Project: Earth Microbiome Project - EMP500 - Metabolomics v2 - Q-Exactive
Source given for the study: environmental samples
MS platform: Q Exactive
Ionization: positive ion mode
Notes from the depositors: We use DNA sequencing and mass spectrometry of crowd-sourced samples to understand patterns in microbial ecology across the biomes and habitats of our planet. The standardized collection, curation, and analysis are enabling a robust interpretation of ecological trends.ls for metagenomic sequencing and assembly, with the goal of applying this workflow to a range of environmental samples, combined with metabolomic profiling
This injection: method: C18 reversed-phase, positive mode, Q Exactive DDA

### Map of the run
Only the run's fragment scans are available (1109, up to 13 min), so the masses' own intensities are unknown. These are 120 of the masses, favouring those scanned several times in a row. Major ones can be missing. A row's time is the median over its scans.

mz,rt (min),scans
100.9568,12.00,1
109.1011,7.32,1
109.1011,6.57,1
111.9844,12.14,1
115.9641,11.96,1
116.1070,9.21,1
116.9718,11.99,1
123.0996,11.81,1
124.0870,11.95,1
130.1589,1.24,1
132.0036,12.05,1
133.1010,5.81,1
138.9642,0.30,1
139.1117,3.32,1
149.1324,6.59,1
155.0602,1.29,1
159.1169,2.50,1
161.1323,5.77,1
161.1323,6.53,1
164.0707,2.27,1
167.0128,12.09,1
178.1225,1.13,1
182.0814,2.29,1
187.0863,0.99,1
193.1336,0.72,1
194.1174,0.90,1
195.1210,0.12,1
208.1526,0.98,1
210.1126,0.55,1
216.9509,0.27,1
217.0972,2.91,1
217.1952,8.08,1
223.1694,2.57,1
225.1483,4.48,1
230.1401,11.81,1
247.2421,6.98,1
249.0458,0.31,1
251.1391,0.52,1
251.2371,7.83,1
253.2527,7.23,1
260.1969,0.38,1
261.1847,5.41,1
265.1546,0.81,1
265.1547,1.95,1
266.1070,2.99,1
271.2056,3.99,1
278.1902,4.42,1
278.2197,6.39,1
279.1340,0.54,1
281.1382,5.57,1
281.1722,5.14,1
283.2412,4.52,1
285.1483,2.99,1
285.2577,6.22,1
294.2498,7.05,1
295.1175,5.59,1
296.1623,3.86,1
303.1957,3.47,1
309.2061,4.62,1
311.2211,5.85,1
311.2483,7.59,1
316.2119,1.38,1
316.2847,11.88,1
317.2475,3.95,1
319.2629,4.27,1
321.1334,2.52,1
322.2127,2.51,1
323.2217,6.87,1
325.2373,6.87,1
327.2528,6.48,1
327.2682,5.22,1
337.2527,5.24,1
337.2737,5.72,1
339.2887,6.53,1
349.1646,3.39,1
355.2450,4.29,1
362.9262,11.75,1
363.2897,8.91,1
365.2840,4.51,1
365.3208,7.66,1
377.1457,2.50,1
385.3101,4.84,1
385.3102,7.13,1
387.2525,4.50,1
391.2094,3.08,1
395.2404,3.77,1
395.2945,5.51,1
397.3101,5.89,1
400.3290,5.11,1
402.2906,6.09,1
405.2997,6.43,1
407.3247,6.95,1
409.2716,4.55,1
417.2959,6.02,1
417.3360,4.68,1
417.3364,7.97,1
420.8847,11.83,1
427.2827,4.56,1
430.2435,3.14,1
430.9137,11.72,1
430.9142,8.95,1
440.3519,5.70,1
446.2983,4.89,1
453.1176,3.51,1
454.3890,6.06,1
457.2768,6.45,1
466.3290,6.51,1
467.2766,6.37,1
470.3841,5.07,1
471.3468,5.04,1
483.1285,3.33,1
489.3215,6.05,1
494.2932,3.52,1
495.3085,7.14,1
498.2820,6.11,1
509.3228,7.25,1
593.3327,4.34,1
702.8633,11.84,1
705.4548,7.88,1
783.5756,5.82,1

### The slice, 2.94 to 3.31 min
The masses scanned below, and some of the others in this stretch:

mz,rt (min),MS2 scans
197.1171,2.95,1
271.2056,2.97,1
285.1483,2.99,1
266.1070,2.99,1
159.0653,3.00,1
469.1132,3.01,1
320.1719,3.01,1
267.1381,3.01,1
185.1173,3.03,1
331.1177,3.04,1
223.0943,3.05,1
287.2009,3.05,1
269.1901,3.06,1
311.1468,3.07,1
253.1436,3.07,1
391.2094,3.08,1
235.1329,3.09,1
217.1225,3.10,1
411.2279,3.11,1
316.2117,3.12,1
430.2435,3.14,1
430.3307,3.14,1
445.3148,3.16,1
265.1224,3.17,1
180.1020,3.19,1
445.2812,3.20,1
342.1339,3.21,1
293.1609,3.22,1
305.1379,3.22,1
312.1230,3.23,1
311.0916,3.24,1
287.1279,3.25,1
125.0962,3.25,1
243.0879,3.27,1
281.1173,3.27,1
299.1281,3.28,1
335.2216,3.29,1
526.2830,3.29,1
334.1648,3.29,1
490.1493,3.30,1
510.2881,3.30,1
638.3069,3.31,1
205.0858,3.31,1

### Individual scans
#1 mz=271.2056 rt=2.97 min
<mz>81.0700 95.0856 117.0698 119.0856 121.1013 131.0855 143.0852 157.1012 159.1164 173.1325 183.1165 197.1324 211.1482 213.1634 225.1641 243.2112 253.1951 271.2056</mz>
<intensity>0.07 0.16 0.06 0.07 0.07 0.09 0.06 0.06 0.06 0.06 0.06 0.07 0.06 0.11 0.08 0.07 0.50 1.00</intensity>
Composition C19H27O+; not identified further. (p = 1.00).
Peak formulas, by exact mass: 81.0700 = C6H9+ loss of C13H18O; 95.0856 = C7H11+ loss of C12H16O; 117.0698 = C9H9+ loss of C10H18O; 119.0856 = C9H11+ loss of C10H16O; 131.0855 = C10H11+ loss of C9H16O; 143.0852 = C11H11+ loss of C8H16O; 157.1012 = C12H13+ loss of C7H14O; 159.1164 = C12H15+ loss of C7H12O; 173.1325 = C13H17+ loss of C6H10O; 183.1165 = C14H15+ loss of C5H12O; 197.1324 = C15H17+ loss of C4H10O; 211.1482 = C16H19+ loss of C3H8O; 213.1634 = C16H21+ loss of C3H6O; 225.1641 = C17H21+ loss of C2H6O; 243.2112 = C18H27+ loss of CO; 253.1951 = C19H25+ loss of H2O; 271.2056 = C19H27O+ precursor

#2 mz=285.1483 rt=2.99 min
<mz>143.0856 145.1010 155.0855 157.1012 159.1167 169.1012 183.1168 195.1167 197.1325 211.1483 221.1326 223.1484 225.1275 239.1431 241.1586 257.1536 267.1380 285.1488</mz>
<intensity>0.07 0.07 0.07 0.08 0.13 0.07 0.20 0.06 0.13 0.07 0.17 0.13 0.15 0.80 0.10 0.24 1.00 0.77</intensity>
Composition C18H21O3+; not identified further. (p = 1.00).
Peak formulas, by exact mass: 143.0856 = C11H11+ loss of C7H10O3; 145.1010 = C11H13+ loss of C7H8O3; 155.0855 = C12H11+ loss of C6H10O3; 157.1012 = C12H13+ loss of C6H8O3; 159.1167 = C12H15+ loss of C6H6O3; 169.1012 = C13H13+ loss of C5H8O3; 183.1168 = C14H15+ loss of C4H6O3; 195.1167 = C15H15+ loss of C3H6O3; 197.1325 = C15H17+ loss of C3H4O3; 211.1483 = C16H19+ loss of C2H2O3; 221.1326 = C17H17+ loss of CH2O2 + H2O; 223.1484 = C17H19+ loss of CH2O3; 225.1275 = C16H17O+ loss of C2H4O2; 239.1431 = C17H19O+ loss of CH2O2; 241.1586 = C17H21O+ loss of CO2; 257.1536 = C17H21O2+ loss of CO; 267.1380 = C18H19O2+ loss of H2O; 285.1488 = C18H21O3+ precursor

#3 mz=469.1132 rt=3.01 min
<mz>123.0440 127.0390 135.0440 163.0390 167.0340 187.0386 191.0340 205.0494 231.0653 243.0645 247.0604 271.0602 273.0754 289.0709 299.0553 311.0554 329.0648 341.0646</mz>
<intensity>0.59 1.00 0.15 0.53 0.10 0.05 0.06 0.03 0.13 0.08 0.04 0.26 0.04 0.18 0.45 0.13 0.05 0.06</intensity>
Ion C24H21O10+, likely [M+H]+ of C24H20O10; structure open. (p = 0.92). Class: Flavonoids.
Peak formulas, by exact mass: 123.0440 = C7H7O2+; 127.0390 = C6H7O3+; 135.0440 = C8H7O2+; 163.0390 = C9H7O3+; 167.0340 = C8H7O4+; 187.0386 = C11H7O3+; 191.0340 = C10H7O4+; 231.0653 = C13H11O4+; 243.0645 = C14H11O4+; 271.0602 = C15H11O5+ loss of C9H10O5; 289.0709 = C15H13O6+ loss of C9H8O4; 299.0553 = C16H11O6+ loss of C8H10O4; 311.0554 = C17H11O6+ loss of C7H10O4; 329.0648 = C17H13O7+ loss of C7H8O3; 341.0646 = C18H13O7+ loss of C6H8O3

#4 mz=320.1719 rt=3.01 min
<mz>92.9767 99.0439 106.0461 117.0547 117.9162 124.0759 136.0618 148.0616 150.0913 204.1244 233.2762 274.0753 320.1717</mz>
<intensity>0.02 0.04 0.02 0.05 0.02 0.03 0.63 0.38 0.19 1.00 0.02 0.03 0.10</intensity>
Ion C15H22N5O3+, likely [M+H]+ of C15H21N5O3; structure open. (p = 0.98).
Peak formulas, by exact mass: 99.0439 = C5H7O2+; 117.0547 = C5H9O3+; 136.0618 = C5H6N5+ loss of C10H16O3; 148.0616 = C6H6N5+ loss of C9H16O3; 150.0913 = C9H12NO+ loss of C6H10N4O2; 204.1244 = C10H14N5+ loss of C5H8O3; 320.1717 = C15H22N5O3+ precursor

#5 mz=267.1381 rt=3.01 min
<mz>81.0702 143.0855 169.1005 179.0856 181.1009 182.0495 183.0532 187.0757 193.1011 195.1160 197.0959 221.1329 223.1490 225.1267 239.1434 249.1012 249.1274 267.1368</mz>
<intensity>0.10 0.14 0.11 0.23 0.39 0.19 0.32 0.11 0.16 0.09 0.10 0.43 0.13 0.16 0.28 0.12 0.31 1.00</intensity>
Composition C18H19O2+; not identified further. (p = 1.00).
Peak formulas, by exact mass: 81.0702 = C6H9+ loss of C12H10O2; 143.0855 = C11H11+ loss of C7H8O2; 169.1005 = C13H13+ loss of C5H6O2; 179.0856 = C14H11+ loss of C4H8O2; 181.1009 = C14H13+ loss of C4H6O2; 187.0757 = C12H11O2+ loss of C6H8; 193.1011 = C15H13+ loss of C3H6O2; 195.1160 = C15H15+ loss of C3H4O2; 197.0959 = C14H13O+ loss of C4H6O; 221.1329 = C17H17+ loss of CH2O2; 223.1490 = C17H19+ loss of CO2; 225.1267 = C16H17O+ loss of C2H2O; 239.1434 = C17H19O+ loss of CO; 249.1274 = C18H17O+ loss of H2O; 267.1368 = C18H19O2+ precursor

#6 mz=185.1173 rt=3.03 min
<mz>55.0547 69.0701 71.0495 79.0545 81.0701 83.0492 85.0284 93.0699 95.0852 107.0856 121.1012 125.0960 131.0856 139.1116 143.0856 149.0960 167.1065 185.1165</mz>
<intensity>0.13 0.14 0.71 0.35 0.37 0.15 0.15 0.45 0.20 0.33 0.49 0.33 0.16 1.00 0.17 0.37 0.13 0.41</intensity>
Composition C10H17O3+; not identified further. (p = 1.00).
Peak formulas, by exact mass: 55.0547 = C4H7+ loss of C6H10O3; 69.0701 = C5H9+ loss of C5H8O3; 71.0495 = C4H7O+ loss of C6H10O2; 79.0545 = C6H7+ loss of C4H10O3; 81.0701 = C6H9+ loss of C4H8O3; 83.0492 = C5H7O+ loss of C5H10O2; 85.0284 = C4H5O2+ loss of C6H12O; 93.0699 = C7H9+ loss of C3H8O3; 95.0852 = C7H11+ loss of C3H6O3; 107.0856 = C8H11+ loss of C2H6O3; 125.0960 = C8H13O+ loss of C2H4O2; 131.0856 = C10H11+ loss of 3 H2O; 139.1116 = C9H15O+ loss of CH2O2; 149.0960 = C10H13O+ loss of 2 H2O; 167.1065 = C10H15O2+ loss of H2O; 185.1165 = C10H17O3+ precursor

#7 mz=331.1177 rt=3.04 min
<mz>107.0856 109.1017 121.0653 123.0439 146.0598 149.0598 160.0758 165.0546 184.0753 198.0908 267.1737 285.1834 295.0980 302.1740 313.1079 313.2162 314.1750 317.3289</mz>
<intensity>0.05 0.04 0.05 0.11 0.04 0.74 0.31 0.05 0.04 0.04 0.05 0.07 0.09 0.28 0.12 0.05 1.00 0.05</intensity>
Tentative composition C18H19O6+. Some main peaks are unassigned, so the spectrum may be mixed.

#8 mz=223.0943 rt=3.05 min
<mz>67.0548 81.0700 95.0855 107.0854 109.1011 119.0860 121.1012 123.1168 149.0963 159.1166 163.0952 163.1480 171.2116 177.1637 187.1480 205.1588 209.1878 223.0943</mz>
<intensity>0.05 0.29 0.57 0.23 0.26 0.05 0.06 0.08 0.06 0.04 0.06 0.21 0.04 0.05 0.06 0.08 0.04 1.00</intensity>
Tentative composition C10H16NaO4+. Another ion of the same compound would help confirm this. (p = 0.89).
Peak formulas, by exact mass: 67.0548 = C5H7+ loss of C5H9NaO4; 81.0700 = C6H9+ loss of C4H7NaO4; 95.0855 = C7H11+ loss of C3H5NaO4; 107.0854 = C8H11+ loss of C2H5NaO4; 109.1011 = C8H13+ loss of C2H3NaO4; 119.0860 = C9H11+; 149.0963 = C10H13O+; 223.0943 = C10H16NaO4+ precursor

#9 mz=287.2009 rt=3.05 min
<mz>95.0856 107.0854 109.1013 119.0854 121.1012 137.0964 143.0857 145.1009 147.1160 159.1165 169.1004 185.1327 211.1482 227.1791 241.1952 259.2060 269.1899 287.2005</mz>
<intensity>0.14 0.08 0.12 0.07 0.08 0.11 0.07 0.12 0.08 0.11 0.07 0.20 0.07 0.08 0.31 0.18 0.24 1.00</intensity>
Composition C19H27O2+; not identified further. (p = 0.99).
Peak formulas, by exact mass: 95.0856 = C7H11+ loss of C12H16O2; 107.0854 = C8H11+ loss of C11H16O2; 109.1013 = C8H13+ loss of C11H14O2; 119.0854 = C9H11+ loss of C10H16O2; 137.0964 = C9H13O+ loss of C10H14O; 143.0857 = C11H11+ loss of C8H16O2; 145.1009 = C11H13+ loss of C8H14O2; 147.1160 = C11H15+ loss of C8H12O2; 159.1165 = C12H15+ loss of C7H12O2; 169.1004 = C13H13+ loss of C6H14O2; 185.1327 = C14H17+ loss of C5H10O2; 211.1482 = C16H19+ loss of C3H8O2; 227.1791 = C17H23+ loss of C2H4O2; 241.1952 = C18H25+ loss of CH2O2; 259.2060 = C18H27O+ loss of CO; 269.1899 = C19H25O+ loss of H2O; 287.2005 = C19H27O2+ precursor

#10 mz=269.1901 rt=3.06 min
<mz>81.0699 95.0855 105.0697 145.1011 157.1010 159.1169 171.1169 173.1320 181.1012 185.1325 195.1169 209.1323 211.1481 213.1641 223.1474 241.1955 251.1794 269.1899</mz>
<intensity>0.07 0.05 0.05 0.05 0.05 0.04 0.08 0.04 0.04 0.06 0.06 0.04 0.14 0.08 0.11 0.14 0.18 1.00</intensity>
Composition C19H25O+; not identified further. (p = 1.00).
Peak formulas, by exact mass: 81.0699 = C6H9+ loss of C13H16O; 95.0855 = C7H11+ loss of C12H14O; 105.0697 = C8H9+ loss of C11H16O; 145.1011 = C11H13+ loss of C8H12O; 157.1010 = C12H13+ loss of C7H12O; 159.1169 = C12H15+ loss of C7H10O; 171.1169 = C13H15+ loss of C6H10O; 173.1320 = C13H17+ loss of C6H8O; 181.1012 = C14H13+ loss of C5H12O; 185.1325 = C14H17+ loss of C5H8O; 195.1169 = C15H15+ loss of C4H10O; 209.1323 = C16H17+ loss of C3H8O; 211.1481 = C16H19+ loss of C3H6O; 213.1641 = C16H21+ loss of C3H4O; 223.1474 = C17H19+ loss of C2H6O; 241.1955 = C18H25+ loss of CO; 251.1794 = C19H23+ loss of H2O; 269.1899 = C19H25O+ precursor

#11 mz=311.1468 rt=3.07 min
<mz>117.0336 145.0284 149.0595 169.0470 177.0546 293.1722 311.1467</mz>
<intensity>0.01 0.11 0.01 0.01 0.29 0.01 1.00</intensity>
Tentative composition C14H24NaO6+. Another ion of the same compound would help confirm this.

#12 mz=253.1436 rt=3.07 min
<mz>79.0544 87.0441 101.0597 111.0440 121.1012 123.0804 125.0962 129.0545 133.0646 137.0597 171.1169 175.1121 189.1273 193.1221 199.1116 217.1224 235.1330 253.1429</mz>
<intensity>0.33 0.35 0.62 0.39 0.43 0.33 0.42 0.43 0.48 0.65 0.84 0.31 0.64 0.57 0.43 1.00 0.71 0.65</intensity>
Composition C14H21O4+; not identified further. (p = 1.00).
Peak formulas, by exact mass: 79.0544 = C6H7+ loss of C8H14O4; 87.0441 = C4H7O2+ loss of C10H14O2; 101.0597 = C5H9O2+ loss of C9H12O2; 111.0440 = C6H7O2+ loss of C8H14O2; 123.0804 = C8H11O+ loss of C6H10O3; 125.0962 = C8H13O+ loss of C6H8O3; 129.0545 = C6H9O3+ loss of C8H12O; 133.0646 = C9H9O+ loss of C5H12O3; 137.0597 = C8H9O2+ loss of C6H12O2; 171.1169 = C13H15+; 175.1121 = C12H15O+ loss of C2H6O3; 189.1273 = C13H17O+ loss of CH2O2 + H2O; 193.1221 = C12H17O2+ loss of C2H4O2; 199.1116 = C14H15O+ loss of 3 H2O; 217.1224 = C14H17O2+ loss of 2 H2O; 235.1330 = C14H19O3+ loss of H2O; 253.1429 = C14H21O4+ precursor

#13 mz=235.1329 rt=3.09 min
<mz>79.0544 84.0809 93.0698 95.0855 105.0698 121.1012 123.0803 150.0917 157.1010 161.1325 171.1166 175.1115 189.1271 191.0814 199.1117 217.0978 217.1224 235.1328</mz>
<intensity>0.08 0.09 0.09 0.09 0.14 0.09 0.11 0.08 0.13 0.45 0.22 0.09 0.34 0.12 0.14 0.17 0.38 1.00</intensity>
Neutral losses: H2O to 217.1224, CH2O2 to 189.1271, CH2O2 + H2O to 171.1166, C2H2O3 to 161.1325. Fragments with one fitting formula: 171.1166 C13H15+, 161.1325 C12H17+, 157.1010 C12H13+, 123.0803 C8H11O+, 105.0698 C8H9+, 95.0855 C7H11+, 93.0698 C7H9+, 84.0809 C5H10N+, 79.0544 C6H7+. Often a marker: 84.0809 (lysine or pipecolate immonium); isomers are possible. Formula: undetermined. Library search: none.

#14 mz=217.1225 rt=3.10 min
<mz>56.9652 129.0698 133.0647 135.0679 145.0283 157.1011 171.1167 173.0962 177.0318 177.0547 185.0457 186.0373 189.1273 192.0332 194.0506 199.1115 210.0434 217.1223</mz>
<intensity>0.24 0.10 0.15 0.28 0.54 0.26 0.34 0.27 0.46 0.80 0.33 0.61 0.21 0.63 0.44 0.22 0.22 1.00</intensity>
Tentative composition C14H17O2+. Some main peaks are unassigned, so the spectrum may be mixed.

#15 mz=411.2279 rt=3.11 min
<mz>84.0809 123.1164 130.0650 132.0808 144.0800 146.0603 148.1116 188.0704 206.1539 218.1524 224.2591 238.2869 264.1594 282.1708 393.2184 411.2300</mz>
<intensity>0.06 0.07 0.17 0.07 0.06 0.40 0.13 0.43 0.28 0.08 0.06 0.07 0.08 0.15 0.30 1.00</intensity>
Ion C24H31N2O4+, likely [M+H]+ of C24H30N2O4; structure open. This scan alone may not settle the call. (p = 0.82).
Peak formulas, by exact mass: 84.0809 = C5H10N+; 123.1164 = C9H15+; 130.0650 = C9H8N+; 132.0808 = C9H10N+; 144.0800 = C10H10N+; 146.0603 = C9H8NO+; 148.1116 = C10H14N+; 188.0704 = C11H10NO2+; 206.1539 = C13H20NO+; 264.1594 = C15H22NO3+ loss of C9H9NO; 282.1708 = C15H24NO4+ loss of C9H7N; 393.2184 = C24H29N2O3+ loss of H2O; 411.2300 = C24H31N2O4+ precursor

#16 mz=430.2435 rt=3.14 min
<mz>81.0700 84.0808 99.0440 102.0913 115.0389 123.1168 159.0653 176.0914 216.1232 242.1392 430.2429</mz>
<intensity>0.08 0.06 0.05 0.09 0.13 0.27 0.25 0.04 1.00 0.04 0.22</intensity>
Composition C21H36NO8+; not identified further. (p = 0.99). Class: Carboxylic acids and derivatives.
Peak formulas, by exact mass: 81.0700 = C6H9+; 84.0808 = C5H10N+; 99.0440 = C5H7O2+; 102.0913 = C5H12NO+; 115.0389 = C5H7O3+; 123.1168 = C9H15+; 159.0653 = C7H11O4+; 176.0914 = C7H14NO4+; 216.1232 = C10H18NO4+; 242.1392 = C12H20NO4+ loss of C9H16O4; 430.2429 = C21H36NO8+ precursor

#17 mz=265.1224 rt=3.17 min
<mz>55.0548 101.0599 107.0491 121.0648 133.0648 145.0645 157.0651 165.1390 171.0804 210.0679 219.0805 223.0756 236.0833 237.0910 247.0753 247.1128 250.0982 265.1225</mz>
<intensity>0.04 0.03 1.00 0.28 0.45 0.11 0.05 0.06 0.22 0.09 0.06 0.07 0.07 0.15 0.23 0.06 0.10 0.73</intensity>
Composition C18H17O2+; not identified further. (p = 1.00).
Chance of each structure: 5,6,11,12-tetrahydrochrysene-2,8-diol, Oc1ccc2c(c1)CCC1=C2CCc2cc(O)ccc21 as [M+H]+ (0.06); 3'-methyl-2,2'-spirobi[1,3-dihydroindene]-1',5,5'-triol, CC1c2cc(O)ccc2C(O)C12Cc1ccc(O)cc1C2 as [M+H-H2O]+ (0.04); other (0.90)
Peak formulas, by exact mass: 107.0491 = C7H7O+ loss of C11H10O; 121.0648 = C8H9O+ loss of C10H8O; 133.0648 = C9H9O+ loss of C9H8O; 145.0645 = C10H9O+ loss of C8H8O; 157.0651 = C11H9O+ loss of C7H8O; 171.0804 = C12H11O+ loss of C6H6O; 219.0805 = C16H11O+ loss of C2H6O; 223.0756 = C15H11O2+ loss of C3H6; 237.0910 = C16H13O2+ loss of C2H4; 265.1225 = C18H17O2+ precursor

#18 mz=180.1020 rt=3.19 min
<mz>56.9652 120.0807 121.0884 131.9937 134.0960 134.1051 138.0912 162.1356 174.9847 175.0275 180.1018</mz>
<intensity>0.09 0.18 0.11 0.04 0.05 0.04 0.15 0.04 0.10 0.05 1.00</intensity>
Composition C10H14NO2+; not identified further. (p = 1.00).
Peak formulas, by exact mass: 120.0807 = C8H10N+ loss of C2H4O2; 134.0960 = C9H12N+ loss of CH2O2; 138.0912 = C8H12NO+ loss of C2H2O; 180.1018 = C10H14NO2+ precursor

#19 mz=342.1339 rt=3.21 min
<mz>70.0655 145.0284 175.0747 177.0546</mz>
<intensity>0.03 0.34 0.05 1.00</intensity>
Composition C19H20NO5+; not identified further. (p = 1.00).
Peak formulas, by exact mass: 145.0284 = C9H5O2+ loss of C10H15NO3; 175.0747 = C11H11O2+ loss of C8H9NO3; 177.0546 = C10H9O3+ loss of C9H11NO2

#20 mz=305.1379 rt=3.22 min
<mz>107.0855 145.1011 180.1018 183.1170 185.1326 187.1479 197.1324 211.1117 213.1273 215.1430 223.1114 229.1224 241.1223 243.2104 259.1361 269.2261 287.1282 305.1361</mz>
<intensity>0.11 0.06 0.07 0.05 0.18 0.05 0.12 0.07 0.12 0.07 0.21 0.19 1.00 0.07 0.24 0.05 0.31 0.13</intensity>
Composition C17H21O5+; not identified further. (p = 1.00).
Peak formulas, by exact mass: 107.0855 = C8H11+ loss of C9H10O5; 145.1011 = C11H13+ loss of C6H8O5; 183.1170 = C14H15+ loss of C3H6O5; 185.1326 = C14H17+ loss of C3H4O5; 187.1479 = C14H19+ loss of C3H2O5; 197.1324 = C15H17+ loss of C2H4O5; 211.1117 = C15H15O+ loss of C2H6O4; 213.1273 = C15H17O+ loss of C2H4O4; 215.1430 = C15H19O+ loss of C2H2O4; 223.1114 = C16H15O+; 229.1224 = C15H17O2+ loss of C2H4O3; 241.1223 = C16H17O2+ loss of CH2O2 + H2O; 287.1282 = C17H19O4+ loss of H2O; 305.1361 = C17H21O5+ precursor

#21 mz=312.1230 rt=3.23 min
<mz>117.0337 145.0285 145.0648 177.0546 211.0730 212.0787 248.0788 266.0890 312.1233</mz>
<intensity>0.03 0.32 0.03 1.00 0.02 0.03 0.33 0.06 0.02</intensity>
Composition C18H18NO4+; not identified further. (p = 1.00).
Peak formulas, by exact mass: 145.0285 = C9H5O2+ loss of C9H13NO2; 177.0546 = C10H9O3+ loss of C8H9NO; 312.1233 = C18H18NO4+ precursor

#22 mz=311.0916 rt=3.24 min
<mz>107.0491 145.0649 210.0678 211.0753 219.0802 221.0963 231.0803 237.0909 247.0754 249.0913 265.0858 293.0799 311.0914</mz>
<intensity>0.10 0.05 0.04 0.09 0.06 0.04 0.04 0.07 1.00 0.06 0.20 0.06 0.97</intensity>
Ion C18H15O5+, likely [M+H]+ of C18H14O5; structure open. (p = 0.97).
Peak formulas, by exact mass: 107.0491 = C7H7O+; 145.0649 = C10H9O+ loss of C8H6O4; 211.0753 = C14H11O2+ loss of C4H4O3; 219.0802 = C16H11O+ loss of C2H4O4; 237.0909 = C16H13O2+ loss of C2H2O3; 247.0754 = C17H11O2+ loss of CH2O2 + H2O; 249.0913 = C17H13O2+ loss of CH2O3; 265.0858 = C17H13O3+ loss of CH2O2; 293.0799 = C18H13O4+ loss of H2O; 311.0914 = C18H15O5+ precursor

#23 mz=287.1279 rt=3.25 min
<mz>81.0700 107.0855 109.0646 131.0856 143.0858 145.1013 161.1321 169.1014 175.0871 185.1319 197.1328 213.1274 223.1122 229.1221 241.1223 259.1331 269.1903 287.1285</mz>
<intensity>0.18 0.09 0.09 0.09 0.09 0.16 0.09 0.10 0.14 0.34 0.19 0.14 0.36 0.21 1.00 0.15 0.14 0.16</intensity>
Composition C17H19O4+; not identified further. (p = 0.96).
Peak formulas, by exact mass: 81.0700 = C6H9+; 107.0855 = C8H11+ loss of C9H8O4; 109.0646 = C7H9O+ loss of C10H10O3; 131.0856 = C10H11+ loss of C7H8O4; 143.0858 = C11H11+ loss of C6H8O4; 145.1013 = C11H13+ loss of C6H6O4; 169.1014 = C13H13+ loss of C4H6O4; 185.1319 = C14H17+ loss of C3H2O4; 197.1328 = C15H17+ loss of C2H2O4; 213.1274 = C15H17O+ loss of C2H2O3; 223.1122 = C16H15O+ loss of CH2O2 + H2O; 229.1221 = C15H17O2+ loss of C2H2O2; 241.1223 = C16H17O2+ loss of CH2O2; 259.1331 = C16H19O3+ loss of CO; 287.1285 = C17H19O4+ precursor

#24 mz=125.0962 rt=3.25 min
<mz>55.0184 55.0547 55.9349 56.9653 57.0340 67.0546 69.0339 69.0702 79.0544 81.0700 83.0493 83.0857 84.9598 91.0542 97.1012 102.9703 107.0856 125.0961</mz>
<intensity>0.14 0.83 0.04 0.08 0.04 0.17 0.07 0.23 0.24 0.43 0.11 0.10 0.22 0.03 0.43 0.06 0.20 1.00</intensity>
Composition C8H13O+; not identified further. (p = 1.00).
Peak formulas, by exact mass: 55.0184 = C3H3O+ loss of C5H10; 55.0547 = C4H7+ loss of C4H6O; 57.0340 = C3H5O+ loss of C5H8; 67.0546 = C5H7+ loss of C3H6O; 69.0339 = C4H5O+ loss of C4H8; 69.0702 = C5H9+ loss of C3H4O; 79.0544 = C6H7+ loss of C2H6O; 81.0700 = C6H9+ loss of C2H4O; 83.0493 = C5H7O+ loss of C3H6; 83.0857 = C6H11+ loss of C2H2O; 91.0542 = C7H7+; 97.1012 = C7H13+ loss of CO; 107.0856 = C8H11+ loss of H2O; 125.0961 = C8H13O+ precursor

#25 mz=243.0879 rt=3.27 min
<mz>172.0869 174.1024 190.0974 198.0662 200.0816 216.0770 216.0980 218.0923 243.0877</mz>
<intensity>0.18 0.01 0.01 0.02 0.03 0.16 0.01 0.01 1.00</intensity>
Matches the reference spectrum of lumichrome. Formula C12H10N4O2, ion [M+H]+, structure Cc1cc2nc3nc(O)nc(O)c3nc2cc1C.
Peak formulas, by exact mass: 172.0869 = C10H10N3+ loss of C2HNO2; 198.0662 = C11H8N3O+ loss of CH3NO; 200.0816 = C11H10N3O+ loss of HNCO; 216.0770 = C11H10N3O2+ loss of HCN; 243.0877 = C12H11N4O2+ precursor

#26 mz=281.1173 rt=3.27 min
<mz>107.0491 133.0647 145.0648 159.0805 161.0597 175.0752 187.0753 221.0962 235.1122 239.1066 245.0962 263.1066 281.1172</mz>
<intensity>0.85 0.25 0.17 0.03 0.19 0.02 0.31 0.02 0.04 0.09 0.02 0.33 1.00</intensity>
Composition C18H17O3+; not identified further. (p = 1.00).
Peak formulas, by exact mass: 107.0491 = C7H7O+ loss of C11H10O2; 133.0647 = C9H9O+ loss of C9H8O2; 145.0648 = C10H9O+ loss of C8H8O2; 159.0805 = C11H11O+ loss of C7H6O2; 161.0597 = C10H9O2+ loss of C8H8O; 187.0753 = C12H11O2+ loss of C6H6O; 235.1122 = C17H15O+ loss of CH2O2; 239.1066 = C16H15O2+ loss of C2H2O; 263.1066 = C18H15O2+ loss of H2O; 281.1172 = C18H17O3+ precursor

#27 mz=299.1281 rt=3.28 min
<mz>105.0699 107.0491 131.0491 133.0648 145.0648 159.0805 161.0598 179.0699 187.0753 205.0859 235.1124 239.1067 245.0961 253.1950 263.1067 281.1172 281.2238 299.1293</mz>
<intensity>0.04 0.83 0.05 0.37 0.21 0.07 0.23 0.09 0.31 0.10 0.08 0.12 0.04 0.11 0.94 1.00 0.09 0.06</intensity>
[M+H]+ of C18H18O4. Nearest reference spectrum Enterolactone, O=C1OCC(Cc2cccc(O)c2)C1Cc1cccc(O)c1; the fit is partial, so an isomer is as likely.
Peak formulas, by exact mass: 107.0491 = C7H7O+ loss of C11H12O3; 133.0648 = C9H9O+ loss of C9H10O3; 145.0648 = C10H9O+ loss of C8H10O3; 159.0805 = C11H11O+ loss of C7H8O3; 161.0598 = C10H9O2+ loss of C8H10O2; 179.0699 = C10H11O3+ loss of C8H8O; 187.0753 = C12H11O2+ loss of C6H8O2; 205.0859 = C12H13O3+ loss of C6H6O; 235.1124 = C17H15O+ loss of CH2O2 + H2O; 239.1067 = C16H15O2+ loss of C2H4O2; 263.1067 = C18H15O2+ loss of 2 H2O; 281.1172 = C18H17O3+ loss of H2O; 299.1293 = C18H19O4+ precursor

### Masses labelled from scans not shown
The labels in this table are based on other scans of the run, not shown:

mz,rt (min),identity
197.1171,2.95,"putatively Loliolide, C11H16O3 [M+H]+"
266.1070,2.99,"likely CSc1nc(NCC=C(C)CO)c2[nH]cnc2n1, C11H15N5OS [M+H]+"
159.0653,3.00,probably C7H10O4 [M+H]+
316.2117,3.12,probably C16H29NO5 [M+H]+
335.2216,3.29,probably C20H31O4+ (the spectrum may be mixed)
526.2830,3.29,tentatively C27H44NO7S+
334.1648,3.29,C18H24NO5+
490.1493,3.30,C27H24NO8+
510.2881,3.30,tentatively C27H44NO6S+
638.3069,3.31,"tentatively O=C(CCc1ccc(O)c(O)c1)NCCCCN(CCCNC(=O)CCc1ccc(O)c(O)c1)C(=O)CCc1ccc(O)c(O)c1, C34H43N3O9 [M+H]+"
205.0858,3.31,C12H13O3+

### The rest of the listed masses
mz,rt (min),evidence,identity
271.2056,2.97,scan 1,C19H27O+
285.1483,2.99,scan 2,C18H21O3+
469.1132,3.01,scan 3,probably C24H20O10 [M+H]+
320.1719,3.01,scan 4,probably C15H21N5O3 [M+H]+
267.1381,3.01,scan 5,C18H19O2+
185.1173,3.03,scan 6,C10H17O3+
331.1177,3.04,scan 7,tentatively C18H19O6+ (the spectrum may be mixed)
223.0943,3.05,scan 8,tentatively C10H16NaO4+
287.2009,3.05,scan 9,C19H27O2+
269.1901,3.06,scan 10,C19H25O+
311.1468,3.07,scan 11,tentatively C14H24NaO6+
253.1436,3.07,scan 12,C14H21O4+
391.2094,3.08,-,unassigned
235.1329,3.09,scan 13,unassigned
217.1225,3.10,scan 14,tentatively C14H17O2+ (the spectrum may be mixed)
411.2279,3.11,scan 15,probably C24H30N2O4 [M+H]+
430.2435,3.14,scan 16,C21H36NO8+
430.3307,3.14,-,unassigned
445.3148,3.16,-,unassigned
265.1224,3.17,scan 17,C18H17O2+
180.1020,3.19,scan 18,C10H14NO2+
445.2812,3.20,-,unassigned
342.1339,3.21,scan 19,C19H20NO5+
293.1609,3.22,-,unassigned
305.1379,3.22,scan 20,C17H21O5+
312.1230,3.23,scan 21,C18H18NO4+
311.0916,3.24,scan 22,probably C18H14O5 [M+H]+
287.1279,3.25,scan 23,C17H19O4+
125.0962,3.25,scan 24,C8H13O+
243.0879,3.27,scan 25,"putatively lumichrome, C12H10N4O2 [M+H]+"
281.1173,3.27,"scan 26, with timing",probably [M+H-H2O]+ of the molecule that gives 299.1281 (tentatively Enterolactone or an isomer)
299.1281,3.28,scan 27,"tentatively Enterolactone or an isomer, C18H18O4 [M+H]+"

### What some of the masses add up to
- At 3.28 min, 2 masses probably come from one molecule, tentatively Enterolactone or an isomer (C18H18O4): 299.1281 [M+H]+ and 281.1173 [M+H-H2O]+.